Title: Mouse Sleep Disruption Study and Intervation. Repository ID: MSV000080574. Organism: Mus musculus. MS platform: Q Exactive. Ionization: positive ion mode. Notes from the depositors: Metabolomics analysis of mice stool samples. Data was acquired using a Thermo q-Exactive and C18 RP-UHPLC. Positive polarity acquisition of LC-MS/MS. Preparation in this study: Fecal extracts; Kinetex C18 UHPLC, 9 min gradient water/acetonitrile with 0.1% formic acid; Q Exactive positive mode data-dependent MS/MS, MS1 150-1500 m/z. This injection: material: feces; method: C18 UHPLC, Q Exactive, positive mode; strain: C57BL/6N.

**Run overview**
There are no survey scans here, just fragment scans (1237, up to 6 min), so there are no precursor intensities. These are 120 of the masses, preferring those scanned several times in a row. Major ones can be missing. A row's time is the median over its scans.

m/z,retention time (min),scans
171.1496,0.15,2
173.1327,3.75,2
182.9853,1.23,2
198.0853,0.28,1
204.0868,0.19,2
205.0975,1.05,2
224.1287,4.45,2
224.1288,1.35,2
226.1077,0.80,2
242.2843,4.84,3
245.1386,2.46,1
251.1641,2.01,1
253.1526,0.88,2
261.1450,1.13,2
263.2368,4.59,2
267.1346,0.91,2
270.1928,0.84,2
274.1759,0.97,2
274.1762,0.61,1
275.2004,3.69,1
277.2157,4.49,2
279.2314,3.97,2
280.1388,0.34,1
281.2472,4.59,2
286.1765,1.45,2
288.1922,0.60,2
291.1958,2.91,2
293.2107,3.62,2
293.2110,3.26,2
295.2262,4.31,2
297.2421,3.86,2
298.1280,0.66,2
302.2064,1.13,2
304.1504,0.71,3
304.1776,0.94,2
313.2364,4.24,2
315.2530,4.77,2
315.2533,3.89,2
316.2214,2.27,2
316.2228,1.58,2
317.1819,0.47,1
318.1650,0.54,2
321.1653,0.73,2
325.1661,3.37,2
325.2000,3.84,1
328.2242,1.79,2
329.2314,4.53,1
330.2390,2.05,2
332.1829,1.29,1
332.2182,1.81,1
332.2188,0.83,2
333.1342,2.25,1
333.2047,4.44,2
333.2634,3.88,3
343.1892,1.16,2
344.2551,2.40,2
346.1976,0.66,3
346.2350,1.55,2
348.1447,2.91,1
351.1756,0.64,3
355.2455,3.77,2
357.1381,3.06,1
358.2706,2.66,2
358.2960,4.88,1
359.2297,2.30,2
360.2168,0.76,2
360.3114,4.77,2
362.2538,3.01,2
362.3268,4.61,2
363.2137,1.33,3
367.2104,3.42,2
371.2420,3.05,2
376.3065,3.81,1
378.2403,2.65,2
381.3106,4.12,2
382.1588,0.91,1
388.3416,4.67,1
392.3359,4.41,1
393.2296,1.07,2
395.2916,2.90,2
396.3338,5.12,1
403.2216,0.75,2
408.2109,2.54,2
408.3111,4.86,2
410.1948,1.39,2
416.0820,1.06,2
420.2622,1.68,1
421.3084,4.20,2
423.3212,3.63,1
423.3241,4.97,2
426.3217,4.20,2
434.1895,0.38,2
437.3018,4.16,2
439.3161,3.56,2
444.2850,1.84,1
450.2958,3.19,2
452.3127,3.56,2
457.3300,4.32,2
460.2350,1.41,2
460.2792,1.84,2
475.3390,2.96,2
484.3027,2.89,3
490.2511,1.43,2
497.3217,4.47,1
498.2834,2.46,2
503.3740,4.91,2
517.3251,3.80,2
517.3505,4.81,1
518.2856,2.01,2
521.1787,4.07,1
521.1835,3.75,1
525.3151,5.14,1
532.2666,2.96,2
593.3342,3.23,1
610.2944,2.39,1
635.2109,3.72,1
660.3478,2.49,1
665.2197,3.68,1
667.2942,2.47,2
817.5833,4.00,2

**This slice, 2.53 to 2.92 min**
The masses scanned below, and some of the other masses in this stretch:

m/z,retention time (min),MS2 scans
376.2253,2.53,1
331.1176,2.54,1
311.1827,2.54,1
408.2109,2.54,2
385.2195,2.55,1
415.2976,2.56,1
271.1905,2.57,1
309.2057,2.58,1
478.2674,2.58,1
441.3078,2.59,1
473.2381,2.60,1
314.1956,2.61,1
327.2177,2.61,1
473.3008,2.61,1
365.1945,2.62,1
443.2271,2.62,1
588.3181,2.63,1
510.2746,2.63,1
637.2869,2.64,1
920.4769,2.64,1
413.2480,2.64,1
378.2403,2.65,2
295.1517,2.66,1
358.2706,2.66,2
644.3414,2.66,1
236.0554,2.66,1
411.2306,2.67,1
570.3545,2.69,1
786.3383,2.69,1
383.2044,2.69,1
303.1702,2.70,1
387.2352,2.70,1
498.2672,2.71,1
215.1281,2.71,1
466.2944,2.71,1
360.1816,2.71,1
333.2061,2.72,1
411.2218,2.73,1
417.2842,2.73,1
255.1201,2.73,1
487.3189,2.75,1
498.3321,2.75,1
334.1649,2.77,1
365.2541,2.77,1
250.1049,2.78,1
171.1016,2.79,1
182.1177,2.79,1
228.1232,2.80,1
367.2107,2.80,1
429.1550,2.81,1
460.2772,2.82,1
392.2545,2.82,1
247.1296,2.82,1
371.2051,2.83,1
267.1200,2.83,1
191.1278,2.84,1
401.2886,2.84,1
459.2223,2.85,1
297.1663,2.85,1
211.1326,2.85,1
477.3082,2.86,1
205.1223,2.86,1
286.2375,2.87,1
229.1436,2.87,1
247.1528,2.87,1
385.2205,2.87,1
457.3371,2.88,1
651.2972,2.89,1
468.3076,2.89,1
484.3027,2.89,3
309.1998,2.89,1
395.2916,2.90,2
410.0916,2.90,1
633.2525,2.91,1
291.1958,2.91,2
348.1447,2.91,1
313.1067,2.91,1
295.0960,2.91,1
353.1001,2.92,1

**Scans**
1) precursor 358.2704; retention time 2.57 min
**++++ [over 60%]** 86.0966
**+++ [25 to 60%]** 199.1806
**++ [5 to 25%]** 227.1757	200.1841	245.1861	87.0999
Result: Ion C18H36N3O4+, likely [M+H]+ of C18H35N3O4; structure open.
Peak formulas, by exact mass: 86.0966 C5H12N+ | 199.1806 C11H23N2O+ | 227.1757 C12H23N2O2+ | 245.1861 C12H25N2O3+
Candidates for C18H35N3O4 [M+H]+, with the chance of each: Leu-leu-leu, CC(C)CC(N)C(=O)NC(CC(C)C)C(=O)NC(CC(C)C)C(=O)O 0.15 | Ile-Ile-Ile, CCC(C)C(N)C(=O)NC(C(=O)NC(C(=O)O)C(C)CC)C(C)CC 0.04 | other 0.81

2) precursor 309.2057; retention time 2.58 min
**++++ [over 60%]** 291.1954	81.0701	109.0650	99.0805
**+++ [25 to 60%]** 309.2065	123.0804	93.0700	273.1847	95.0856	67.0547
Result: Mass differences fit H2O to 291.1954, 2 H2O to 273.1847. By mass alone: 95.0856 C7H11+, 93.0700 C7H9+, 81.0701 C6H9+, 67.0547 C5H7+. No formula scored well. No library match.

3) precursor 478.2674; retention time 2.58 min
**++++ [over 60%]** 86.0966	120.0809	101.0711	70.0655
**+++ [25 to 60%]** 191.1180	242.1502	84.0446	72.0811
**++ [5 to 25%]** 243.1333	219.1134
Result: Ion C23H36N5O6+, likely [M+H]+ of C23H35N5O6; structure open. Likely class: Polypeptides. A better scan would help confirm this.
Peak formulas, by exact mass: 70.0655 C4H8N+ | 72.0811 C4H10N+ | 84.0446 C4H6NO+ | 86.0966 C5H12N+ | 101.0711 C4H9N2O+ | 120.0809 C8H10N+ | 191.1180 C11H15N2O+ | 219.1134 C12H15N2O2+ | 242.1502 C11H20N3O3+
Candidates for C23H35N5O6 [M+H]+, with the chance of each: CC(C)C(NC(=O)C(NC(=O)C(Cc1ccccc1)NC(=O)C(N)CC(N)=O)C(C)C)C(=O)O (in silico) 0.17 | other 0.83

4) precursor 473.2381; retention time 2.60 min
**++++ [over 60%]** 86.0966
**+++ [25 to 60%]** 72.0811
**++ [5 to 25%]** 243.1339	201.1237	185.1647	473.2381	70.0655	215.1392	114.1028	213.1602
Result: Ion C24H33N4O6+, likely [M+H]+ of C24H32N4O6; structure open. A better scan would help confirm this.
Peak formulas, by exact mass: 70.0655 C4H8N+ | 72.0811 C4H10N+ | 86.0966 C5H12N+ | 114.1028 C5H12N3+ | 185.1647 C10H21N2O+ | 201.1237 C9H17N2O3+ | 213.1602 C11H21N2O2+ | 215.1392 C10H19N2O3+ | 243.1339 C11H19N2O4+ | 473.2381 C24H33N4O6+ (precursor)

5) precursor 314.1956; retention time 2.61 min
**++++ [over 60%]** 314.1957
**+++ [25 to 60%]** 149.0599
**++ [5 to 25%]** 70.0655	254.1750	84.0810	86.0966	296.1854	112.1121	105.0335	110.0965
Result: Tentative composition C16H28NO5+. The call may need more than this one scan.
Peak formulas, by exact mass: 105.0335 C7H5O+ | 149.0599 C9H9O2+ | 254.1750 C14H24NO3+ | 296.1854 C16H26NO4+ | 314.1957 C16H28NO5+ (precursor)

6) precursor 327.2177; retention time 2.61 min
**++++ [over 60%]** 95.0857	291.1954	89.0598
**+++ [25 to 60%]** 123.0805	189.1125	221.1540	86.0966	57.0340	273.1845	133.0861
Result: By mass alone: 95.0857 C7H11+, 89.0598 C4H9O2+, 86.0966 C5H12N+, 57.0340 C3H5O+. Possible markers: 89.0598 (polyethylene glycol unit), 86.0966 (leucine or isoleucine immonium). No formula scored well. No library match.

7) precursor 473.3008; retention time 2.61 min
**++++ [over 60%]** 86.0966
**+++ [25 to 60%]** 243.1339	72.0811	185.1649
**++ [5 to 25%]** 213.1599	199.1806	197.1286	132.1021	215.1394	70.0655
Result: Ion C22H41N4O7+, likely [M+H]+ of C22H40N4O7; structure open.
Peak formulas, by exact mass: 70.0655 C4H8N+ | 72.0811 C4H10N+ | 86.0966 C5H12N+ | 132.1021 C6H14NO2+ | 185.1649 C10H21N2O+ | 197.1286 C10H17N2O2+ | 199.1806 C11H23N2O+ | 213.1599 C11H21N2O2+ | 215.1394 C10H19N2O3+ | 243.1339 C11H19N2O4+

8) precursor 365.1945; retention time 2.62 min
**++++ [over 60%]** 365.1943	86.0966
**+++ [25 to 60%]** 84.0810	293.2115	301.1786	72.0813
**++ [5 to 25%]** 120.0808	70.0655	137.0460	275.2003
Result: Mass differences fit CH2O2 + H2O to 301.1786. By mass alone: 120.0808 C8H10N+, 86.0966 C5H12N+, 84.0810 C5H10N+, 72.0813 C4H10N+, 70.0655 C4H8N+. Possible markers: 120.0808 (phenylalanine immonium), 86.0966 (leucine or isoleucine immonium), 84.0810 (lysine or pipecolate immonium). No formula scored well. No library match.

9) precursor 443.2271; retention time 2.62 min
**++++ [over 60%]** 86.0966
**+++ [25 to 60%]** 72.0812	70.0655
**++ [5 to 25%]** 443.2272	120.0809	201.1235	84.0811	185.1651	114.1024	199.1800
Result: By mass alone: 120.0809 C8H10N+, 114.1024 C5H12N3+, 86.0966 C5H12N+, 84.0811 C5H10N+, 72.0812 C4H10N+, 70.0655 C4H8N+. Possible markers: 120.0809 (phenylalanine immonium), 86.0966 (leucine or isoleucine immonium), 70.0655 (proline immonium). No formula scored well. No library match.

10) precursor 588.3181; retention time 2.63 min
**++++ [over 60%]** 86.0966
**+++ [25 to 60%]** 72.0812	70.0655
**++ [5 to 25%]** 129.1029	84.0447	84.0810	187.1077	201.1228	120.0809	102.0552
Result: By mass alone: 129.1029 C6H13N2O+, 120.0809 C8H10N+, 102.0552 C4H8NO2+, 86.0966 C5H12N+, 84.0810 C5H10N+, 84.0447 C4H6NO+, 72.0812 C4H10N+, 70.0655 C4H8N+. Possible markers: 86.0966 (leucine or isoleucine immonium), 70.0655 (proline immonium). No formula scored well. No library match.

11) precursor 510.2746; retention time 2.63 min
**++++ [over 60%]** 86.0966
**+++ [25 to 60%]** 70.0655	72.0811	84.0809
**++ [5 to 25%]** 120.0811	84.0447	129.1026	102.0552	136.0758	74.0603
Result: By mass alone: 129.1026 C6H13N2O+, 120.0811 C8H10N+, 102.0552 C4H8NO2+, 86.0966 C5H12N+, 84.0809 C5H10N+, 84.0447 C4H6NO+, 74.0603 C3H8NO+, 72.0811 C4H10N+, 70.0655 C4H8N+. Possible markers: 120.0811 (phenylalanine immonium), 84.0809 (lysine or pipecolate immonium), 84.0447 (glutamate or glutamine fragment). No formula scored well. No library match.

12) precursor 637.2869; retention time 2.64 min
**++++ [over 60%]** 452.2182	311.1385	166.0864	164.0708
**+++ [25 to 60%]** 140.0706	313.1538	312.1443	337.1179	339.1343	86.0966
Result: Tentative composition C33H41N4O9+.
Peak formulas, by exact mass: 86.0966 C5H12N+ | 140.0706 C7H10NO2+ | 164.0708 C9H10NO2+ | 166.0864 C9H12NO2+ | 311.1385 C18H19N2O3+ | 313.1538 C18H21N2O3+ | 337.1179 C19H17N2O4+ | 339.1343 C19H19N2O4+ | 452.2182 C25H30N3O5+

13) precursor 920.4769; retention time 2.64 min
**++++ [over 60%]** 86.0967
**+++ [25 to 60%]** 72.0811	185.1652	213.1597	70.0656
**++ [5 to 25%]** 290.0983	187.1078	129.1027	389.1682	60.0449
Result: By mass alone: 129.1027 C6H13N2O+, 86.0967 C5H12N+, 72.0811 C4H10N+, 70.0656 C4H8N+, 60.0449 C2H6NO+. Possible markers: 86.0967 (leucine or isoleucine immonium), 70.0656 (proline immonium). No formula scored well. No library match.

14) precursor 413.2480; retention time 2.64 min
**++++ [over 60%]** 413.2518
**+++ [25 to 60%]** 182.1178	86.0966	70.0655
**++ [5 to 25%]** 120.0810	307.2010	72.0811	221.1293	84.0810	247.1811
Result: By mass alone: 120.0810 C8H10N+, 86.0966 C5H12N+, 84.0810 C5H10N+, 72.0811 C4H10N+, 70.0655 C4H8N+. Possible markers: 120.0810 (phenylalanine immonium), 86.0966 (leucine or isoleucine immonium), 84.0810 (lysine or pipecolate immonium). Candidate ion formulas, none certain: C21H37N2O4S+ 0.17. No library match.

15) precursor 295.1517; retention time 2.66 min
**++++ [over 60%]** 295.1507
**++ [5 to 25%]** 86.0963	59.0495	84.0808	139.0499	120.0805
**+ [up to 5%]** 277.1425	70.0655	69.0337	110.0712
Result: Mass differences fit H2O to 277.1425. Candidate ion formulas, none certain: C12H19N6O3+ 0.75. If right, neutral C12H18N6O3, [M+H]+. If C12H19N6O3+: fragment formulas: 277.1425 C12H17N6O2+, 139.0499 C6H7N2O2+, 120.0805 C8H10N+, 110.0712 C5H8N3+, 86.0963 C5H12N+, 84.0808 C5H10N+, 70.0655 C4H8N+, 69.0337 C4H5O+, 59.0495 C3H7O+. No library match.

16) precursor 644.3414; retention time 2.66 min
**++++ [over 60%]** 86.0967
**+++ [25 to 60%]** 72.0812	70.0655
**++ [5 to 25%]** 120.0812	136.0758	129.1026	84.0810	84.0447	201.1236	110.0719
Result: By mass alone: 129.1026 C6H13N2O+, 120.0812 C8H10N+, 86.0967 C5H12N+, 84.0810 C5H10N+, 84.0447 C4H6NO+, 72.0812 C4H10N+, 70.0655 C4H8N+. Possible markers: 120.0812 (phenylalanine immonium), 86.0967 (leucine or isoleucine immonium), 70.0655 (proline immonium). No formula scored well. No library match.

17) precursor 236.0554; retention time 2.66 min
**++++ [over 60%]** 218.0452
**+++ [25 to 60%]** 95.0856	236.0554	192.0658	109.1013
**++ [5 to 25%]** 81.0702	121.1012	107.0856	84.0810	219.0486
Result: Tentative composition C11H10NO5+.

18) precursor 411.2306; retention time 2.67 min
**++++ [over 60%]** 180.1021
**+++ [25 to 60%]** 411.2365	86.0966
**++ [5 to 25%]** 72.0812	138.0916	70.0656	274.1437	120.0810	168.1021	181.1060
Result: By mass alone: 120.0810 C8H10N+, 86.0966 C5H12N+, 72.0812 C4H10N+, 70.0656 C4H8N+. Possible markers: 86.0966 (leucine or isoleucine immonium), 70.0656 (proline immonium). Candidate ion formulas, none certain: C21H35N2O4S+ 0.12. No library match.

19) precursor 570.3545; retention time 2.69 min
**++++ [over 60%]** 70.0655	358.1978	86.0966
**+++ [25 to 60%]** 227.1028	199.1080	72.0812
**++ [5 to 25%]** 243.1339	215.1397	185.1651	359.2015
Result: By mass alone: 86.0966 C5H12N+, 72.0812 C4H10N+, 70.0655 C4H8N+. Possible markers: 86.0966 (leucine or isoleucine immonium), 70.0655 (proline immonium). Candidate ion formulas, none certain: C32H48N3O6+ 0.12. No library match.

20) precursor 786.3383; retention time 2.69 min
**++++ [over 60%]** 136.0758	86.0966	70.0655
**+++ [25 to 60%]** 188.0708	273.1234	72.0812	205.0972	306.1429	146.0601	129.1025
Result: By mass alone: 129.1025 C6H13N2O+, 86.0966 C5H12N+, 72.0812 C4H10N+, 70.0655 C4H8N+. Possible markers: 86.0966 (leucine or isoleucine immonium), 70.0655 (proline immonium). No formula scored well. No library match.

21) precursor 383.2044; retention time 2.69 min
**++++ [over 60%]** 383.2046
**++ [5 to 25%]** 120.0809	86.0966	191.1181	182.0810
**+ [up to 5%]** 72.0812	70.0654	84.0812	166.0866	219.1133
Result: By mass alone: 120.0809 C8H10N+, 86.0966 C5H12N+, 84.0812 C5H10N+, 72.0812 C4H10N+, 70.0654 C4H8N+. Possible markers: 120.0809 (phenylalanine immonium), 86.0966 (leucine or isoleucine immonium), 84.0812 (lysine or pipecolate immonium). Candidate ion formulas, none certain: C15H31N2O9+ 0.18. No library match.

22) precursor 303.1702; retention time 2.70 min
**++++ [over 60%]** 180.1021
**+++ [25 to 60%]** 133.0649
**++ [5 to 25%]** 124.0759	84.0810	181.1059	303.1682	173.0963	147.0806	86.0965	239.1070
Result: Tentative composition C17H23N2O3+.
Peak formulas, by exact mass: 84.0810 C5H10N+ | 86.0965 C5H12N+ | 124.0759 C7H10NO+ | 133.0649 C9H9O+ | 147.0806 C10H11O+ | 173.0963 C12H13O+ | 180.1021 C10H14NO2+ | 239.1070 C16H15O2+ | 303.1682 C17H23N2O3+ (precursor)

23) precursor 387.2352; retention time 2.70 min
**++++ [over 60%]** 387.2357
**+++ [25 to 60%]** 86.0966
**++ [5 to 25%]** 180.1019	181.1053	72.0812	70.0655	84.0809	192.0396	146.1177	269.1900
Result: By mass alone: 86.0966 C5H12N+, 84.0809 C5H10N+, 72.0812 C4H10N+, 70.0655 C4H8N+. Possible markers: 86.0966 (leucine or isoleucine immonium), 84.0809 (lysine or pipecolate immonium), 70.0655 (proline immonium). No formula scored well. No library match.

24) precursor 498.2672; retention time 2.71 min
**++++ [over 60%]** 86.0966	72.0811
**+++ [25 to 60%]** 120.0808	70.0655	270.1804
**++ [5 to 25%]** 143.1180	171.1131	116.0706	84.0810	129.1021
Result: By mass alone: 120.0808 C8H10N+, 116.0706 C5H10NO2+, 86.0966 C5H12N+, 84.0810 C5H10N+, 72.0811 C4H10N+, 70.0655 C4H8N+. Possible markers: 120.0808 (phenylalanine immonium), 86.0966 (leucine or isoleucine immonium), 84.0810 (lysine or pipecolate immonium). No formula scored well. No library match.

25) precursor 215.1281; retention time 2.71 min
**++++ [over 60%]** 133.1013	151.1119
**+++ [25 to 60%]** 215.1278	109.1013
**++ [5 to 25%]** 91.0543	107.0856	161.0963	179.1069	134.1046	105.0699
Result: Tentatively the lipid FA 11:2;O2 (C11H18O4, [M+H]+).
Peak formulas, by exact mass: 91.0543 C7H7+ | 105.0699 C8H9+ | 107.0856 C8H11+ | 109.1013 C8H13+ | 133.1013 C10H13+ | 151.1119 C10H15O+ | 161.0963 C11H13O+ | 179.1069 C11H15O2+ | 215.1278 C11H19O4+ (precursor)

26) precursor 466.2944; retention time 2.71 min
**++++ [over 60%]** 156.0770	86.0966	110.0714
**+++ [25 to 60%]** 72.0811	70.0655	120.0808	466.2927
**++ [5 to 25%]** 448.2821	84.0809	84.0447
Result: Tentative composition C24H40N3O6+.
Peak formulas, by exact mass: 70.0655 C4H8N+ | 72.0811 C4H10N+ | 84.0447 C4H6NO+ | 84.0809 C5H10N+ | 86.0966 C5H12N+ | 110.0714 C5H8N3+ | 120.0808 C8H10N+ | 156.0770 C6H10N3O2+ | 448.2821 C24H38N3O5+ | 466.2927 C24H40N3O6+ (precursor)

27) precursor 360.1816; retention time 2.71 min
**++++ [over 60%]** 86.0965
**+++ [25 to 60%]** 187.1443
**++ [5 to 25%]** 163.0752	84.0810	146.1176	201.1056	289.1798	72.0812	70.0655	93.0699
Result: Tentative composition C20H26NO5+. Likely class: Benzene and substituted derivatives. A better scan would help confirm this.
Peak formulas, by exact mass: 93.0699 C7H9+ | 163.0752 C10H11O2+ | 289.1798 C18H25O3+

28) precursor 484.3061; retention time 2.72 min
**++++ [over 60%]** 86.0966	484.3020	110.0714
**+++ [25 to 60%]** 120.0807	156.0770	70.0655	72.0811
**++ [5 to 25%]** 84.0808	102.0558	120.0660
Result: By mass alone: 120.0807 C8H10N+, 120.0660 C4H10NO3+, 102.0558 C4H8NO2+, 86.0966 C5H12N+, 84.0808 C5H10N+, 72.0811 C4H10N+, 70.0655 C4H8N+. Possible markers: 120.0807 (phenylalanine immonium), 86.0966 (leucine or isoleucine immonium), 84.0808 (lysine or pipecolate immonium). No formula scored well. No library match.

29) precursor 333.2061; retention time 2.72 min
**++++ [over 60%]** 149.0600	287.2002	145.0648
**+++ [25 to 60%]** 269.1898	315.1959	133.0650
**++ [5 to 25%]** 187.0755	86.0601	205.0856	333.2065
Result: Precursor ion composition C20H29O4+; no structure assigned.
Peak formulas, by exact mass: 133.0650 C9H9O+ | 145.0648 C10H9O+ | 149.0600 C9H9O2+ | 187.0755 C12H11O2+ | 205.0856 C12H13O3+ | 269.1898 C19H25O+ | 287.2002 C19H27O2+ | 315.1959 C20H27O3+ | 333.2065 C20H29O4+ (precursor)

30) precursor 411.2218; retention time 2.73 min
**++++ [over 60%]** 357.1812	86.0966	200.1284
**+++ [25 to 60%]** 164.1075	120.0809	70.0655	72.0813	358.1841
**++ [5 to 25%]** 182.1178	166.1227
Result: By mass alone: 164.1075 C10H14NO+, 120.0809 C8H10N+, 86.0966 C5H12N+, 72.0813 C4H10N+, 70.0655 C4H8N+. Possible markers: 120.0809 (phenylalanine immonium), 86.0966 (leucine or isoleucine immonium), 70.0655 (proline immonium). No formula scored well. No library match.

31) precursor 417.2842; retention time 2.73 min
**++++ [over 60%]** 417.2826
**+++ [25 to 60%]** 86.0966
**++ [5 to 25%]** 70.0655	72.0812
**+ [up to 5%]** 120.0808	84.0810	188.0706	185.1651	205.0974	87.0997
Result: By mass alone: 120.0808 C8H10N+, 86.0966 C5H12N+, 84.0810 C5H10N+, 72.0812 C4H10N+, 70.0655 C4H8N+. Possible markers: 120.0808 (phenylalanine immonium), 86.0966 (leucine or isoleucine immonium), 70.0655 (proline immonium). No formula scored well. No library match.

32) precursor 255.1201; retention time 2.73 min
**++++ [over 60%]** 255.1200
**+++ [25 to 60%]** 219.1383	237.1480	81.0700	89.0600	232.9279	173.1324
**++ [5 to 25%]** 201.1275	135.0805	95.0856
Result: By mass alone: 95.0856 C7H11+, 89.0600 C4H9O2+, 81.0700 C6H9+. Possible markers: 89.0600 (polyethylene glycol unit). No formula scored well. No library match.

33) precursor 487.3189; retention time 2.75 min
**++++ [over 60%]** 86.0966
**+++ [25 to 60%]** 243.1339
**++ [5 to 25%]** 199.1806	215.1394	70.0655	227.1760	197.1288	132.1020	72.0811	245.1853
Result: By mass alone: 86.0966 C5H12N+, 72.0811 C4H10N+, 70.0655 C4H8N+. Possible markers: 86.0966 (leucine or isoleucine immonium), 70.0655 (proline immonium). Candidate ion formulas, none certain: C25H47N2O5S+ 0.11. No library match.

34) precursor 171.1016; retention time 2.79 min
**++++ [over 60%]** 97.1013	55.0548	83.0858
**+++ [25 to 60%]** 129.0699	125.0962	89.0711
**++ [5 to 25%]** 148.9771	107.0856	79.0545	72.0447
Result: The ion is C9H15O3+. Likely class: Lactones.
Peak formulas, by exact mass: 55.0548 C4H7+ | 79.0545 C6H7+ | 83.0858 C6H11+ | 97.1013 C7H13+ | 107.0856 C8H11+ | 125.0962 C8H13O+

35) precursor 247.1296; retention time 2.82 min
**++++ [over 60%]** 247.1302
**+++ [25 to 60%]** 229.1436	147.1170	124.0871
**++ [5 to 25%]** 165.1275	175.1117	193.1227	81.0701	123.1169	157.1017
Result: Tentative composition C10H19N2O5+. The call may need more than this one scan.

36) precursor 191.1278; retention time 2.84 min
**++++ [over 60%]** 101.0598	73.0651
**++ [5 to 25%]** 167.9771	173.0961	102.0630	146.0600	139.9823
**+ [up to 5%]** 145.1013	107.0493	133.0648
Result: Ion C9H19O4+, likely [M+H]+ of C9H18O4; structure open.
Peak formulas, by exact mass: 73.0651 C4H9O+ | 101.0598 C5H9O2+ | 107.0493 C7H7O+
Candidates for C9H18O4 [M+H]+, with the chance of each: 1-(1-methoxypropan-2-yloxy)propan-2-yl acetate, COCC(C)OCC(C)OC(C)=O 0.43 | 2-(1-methoxypropan-2-yloxy)propyl acetate, COCC(C)OC(C)COC(C)=O 0.06 | 2-(2-methoxypropoxy)propyl acetate, COC(C)COC(C)COC(C)=O 0.04 | other 0.47

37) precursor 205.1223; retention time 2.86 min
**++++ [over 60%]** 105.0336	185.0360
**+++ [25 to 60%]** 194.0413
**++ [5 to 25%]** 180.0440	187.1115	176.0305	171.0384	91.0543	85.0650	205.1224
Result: Ion C13H17O2+, likely [M+H]+ of C13H16O2; structure open. Much of the strong signal is not assigned to this ion.

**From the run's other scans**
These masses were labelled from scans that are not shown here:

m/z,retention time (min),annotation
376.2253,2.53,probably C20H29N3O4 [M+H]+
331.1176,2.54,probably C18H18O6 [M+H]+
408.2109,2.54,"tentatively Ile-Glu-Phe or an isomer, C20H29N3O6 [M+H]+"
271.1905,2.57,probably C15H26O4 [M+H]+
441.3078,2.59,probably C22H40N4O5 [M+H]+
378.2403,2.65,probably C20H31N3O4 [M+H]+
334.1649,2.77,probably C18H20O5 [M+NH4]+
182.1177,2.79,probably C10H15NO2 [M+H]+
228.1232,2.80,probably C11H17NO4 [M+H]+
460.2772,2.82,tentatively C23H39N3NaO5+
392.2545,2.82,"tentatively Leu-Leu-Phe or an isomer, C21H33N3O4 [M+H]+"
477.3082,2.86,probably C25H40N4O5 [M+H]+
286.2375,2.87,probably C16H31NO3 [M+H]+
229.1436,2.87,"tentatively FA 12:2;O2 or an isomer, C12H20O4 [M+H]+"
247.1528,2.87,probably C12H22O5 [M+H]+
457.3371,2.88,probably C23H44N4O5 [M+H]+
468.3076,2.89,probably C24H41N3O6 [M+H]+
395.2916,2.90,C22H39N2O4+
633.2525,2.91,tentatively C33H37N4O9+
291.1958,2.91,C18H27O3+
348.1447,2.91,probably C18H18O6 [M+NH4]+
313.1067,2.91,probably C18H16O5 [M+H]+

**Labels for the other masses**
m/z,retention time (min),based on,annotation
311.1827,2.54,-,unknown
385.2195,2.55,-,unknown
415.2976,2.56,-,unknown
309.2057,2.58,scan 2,unknown
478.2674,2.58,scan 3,probably C23H35N5O6 [M+H]+
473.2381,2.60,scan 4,probably C24H32N4O6 [M+H]+
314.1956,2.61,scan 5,tentatively C16H28NO5+
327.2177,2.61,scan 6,unknown
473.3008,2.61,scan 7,probably C22H40N4O7 [M+H]+
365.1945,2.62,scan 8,unknown
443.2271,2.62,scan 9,unknown
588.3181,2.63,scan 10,unknown
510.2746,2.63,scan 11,unknown
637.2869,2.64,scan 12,tentatively C33H41N4O9+
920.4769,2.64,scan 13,unknown
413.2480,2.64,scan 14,unknown
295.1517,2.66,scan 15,unknown
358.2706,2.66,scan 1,probably C18H35N3O4 [M+H]+
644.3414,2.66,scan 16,unknown
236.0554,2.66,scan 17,tentatively C11H10NO5+
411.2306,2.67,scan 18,unknown
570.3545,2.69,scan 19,unknown
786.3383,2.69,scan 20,unknown
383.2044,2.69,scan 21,unknown
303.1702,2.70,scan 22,tentatively C17H23N2O3+
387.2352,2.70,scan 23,unknown
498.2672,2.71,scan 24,unknown
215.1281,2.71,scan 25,"tentatively FA 11:2;O2, C11H18O4 [M+H]+"
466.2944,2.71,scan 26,tentatively C24H40N3O6+
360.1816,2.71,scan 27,tentatively C20H26NO5+
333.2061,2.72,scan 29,C20H29O4+
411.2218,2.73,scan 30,unknown
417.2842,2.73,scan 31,unknown
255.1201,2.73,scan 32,unknown
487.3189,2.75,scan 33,unknown
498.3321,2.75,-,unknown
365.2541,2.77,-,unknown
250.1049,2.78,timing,probably [M+Na]+ of the molecule that gives 228.1232 (C11H17NO4)
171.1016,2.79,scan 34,C9H15O3+
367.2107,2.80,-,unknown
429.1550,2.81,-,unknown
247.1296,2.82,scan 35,tentatively C10H19N2O5+
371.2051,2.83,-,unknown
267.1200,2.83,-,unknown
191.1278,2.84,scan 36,probably C9H18O4 [M+H]+
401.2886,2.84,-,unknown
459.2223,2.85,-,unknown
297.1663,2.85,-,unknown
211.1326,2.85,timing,probably [M+H-H2O]+ of the molecule that gives 229.1436 (tentatively FA 12:2;O2 or an isomer)
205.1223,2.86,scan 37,probably C13H16O2 [M+H]+ (the spectrum may be mixed)
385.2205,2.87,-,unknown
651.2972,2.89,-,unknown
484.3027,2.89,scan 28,unknown
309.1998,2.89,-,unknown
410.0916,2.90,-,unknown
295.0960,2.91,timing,probably [M+H-H2O]+ of the molecule that gives 313.1067 (C18H16O5)
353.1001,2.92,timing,probably [M+Na]+ of the molecule that gives 348.1447 (C18H18O6)

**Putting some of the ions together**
- At 2.80 min, 2 masses probably come from one molecule, C11H17NO4: 228.1232 [M+H]+ and 250.1049 [M+Na]+.
- At 2.87 min, 2 masses probably come from one molecule, tentatively FA 12:2;O2 or an isomer (C12H20O4): 229.1436 [M+H]+ and 211.1326 [M+H-H2O]+.
- At 2.91 min, 2 masses probably come from one molecule, C18H18O6: 348.1447 [M+NH4]+ and 353.1001 [M+Na]+.
- At 2.91 min, 2 masses probably come from one molecule, C18H16O5: 313.1067 [M+H]+ and 295.0960 [M+H-H2O]+.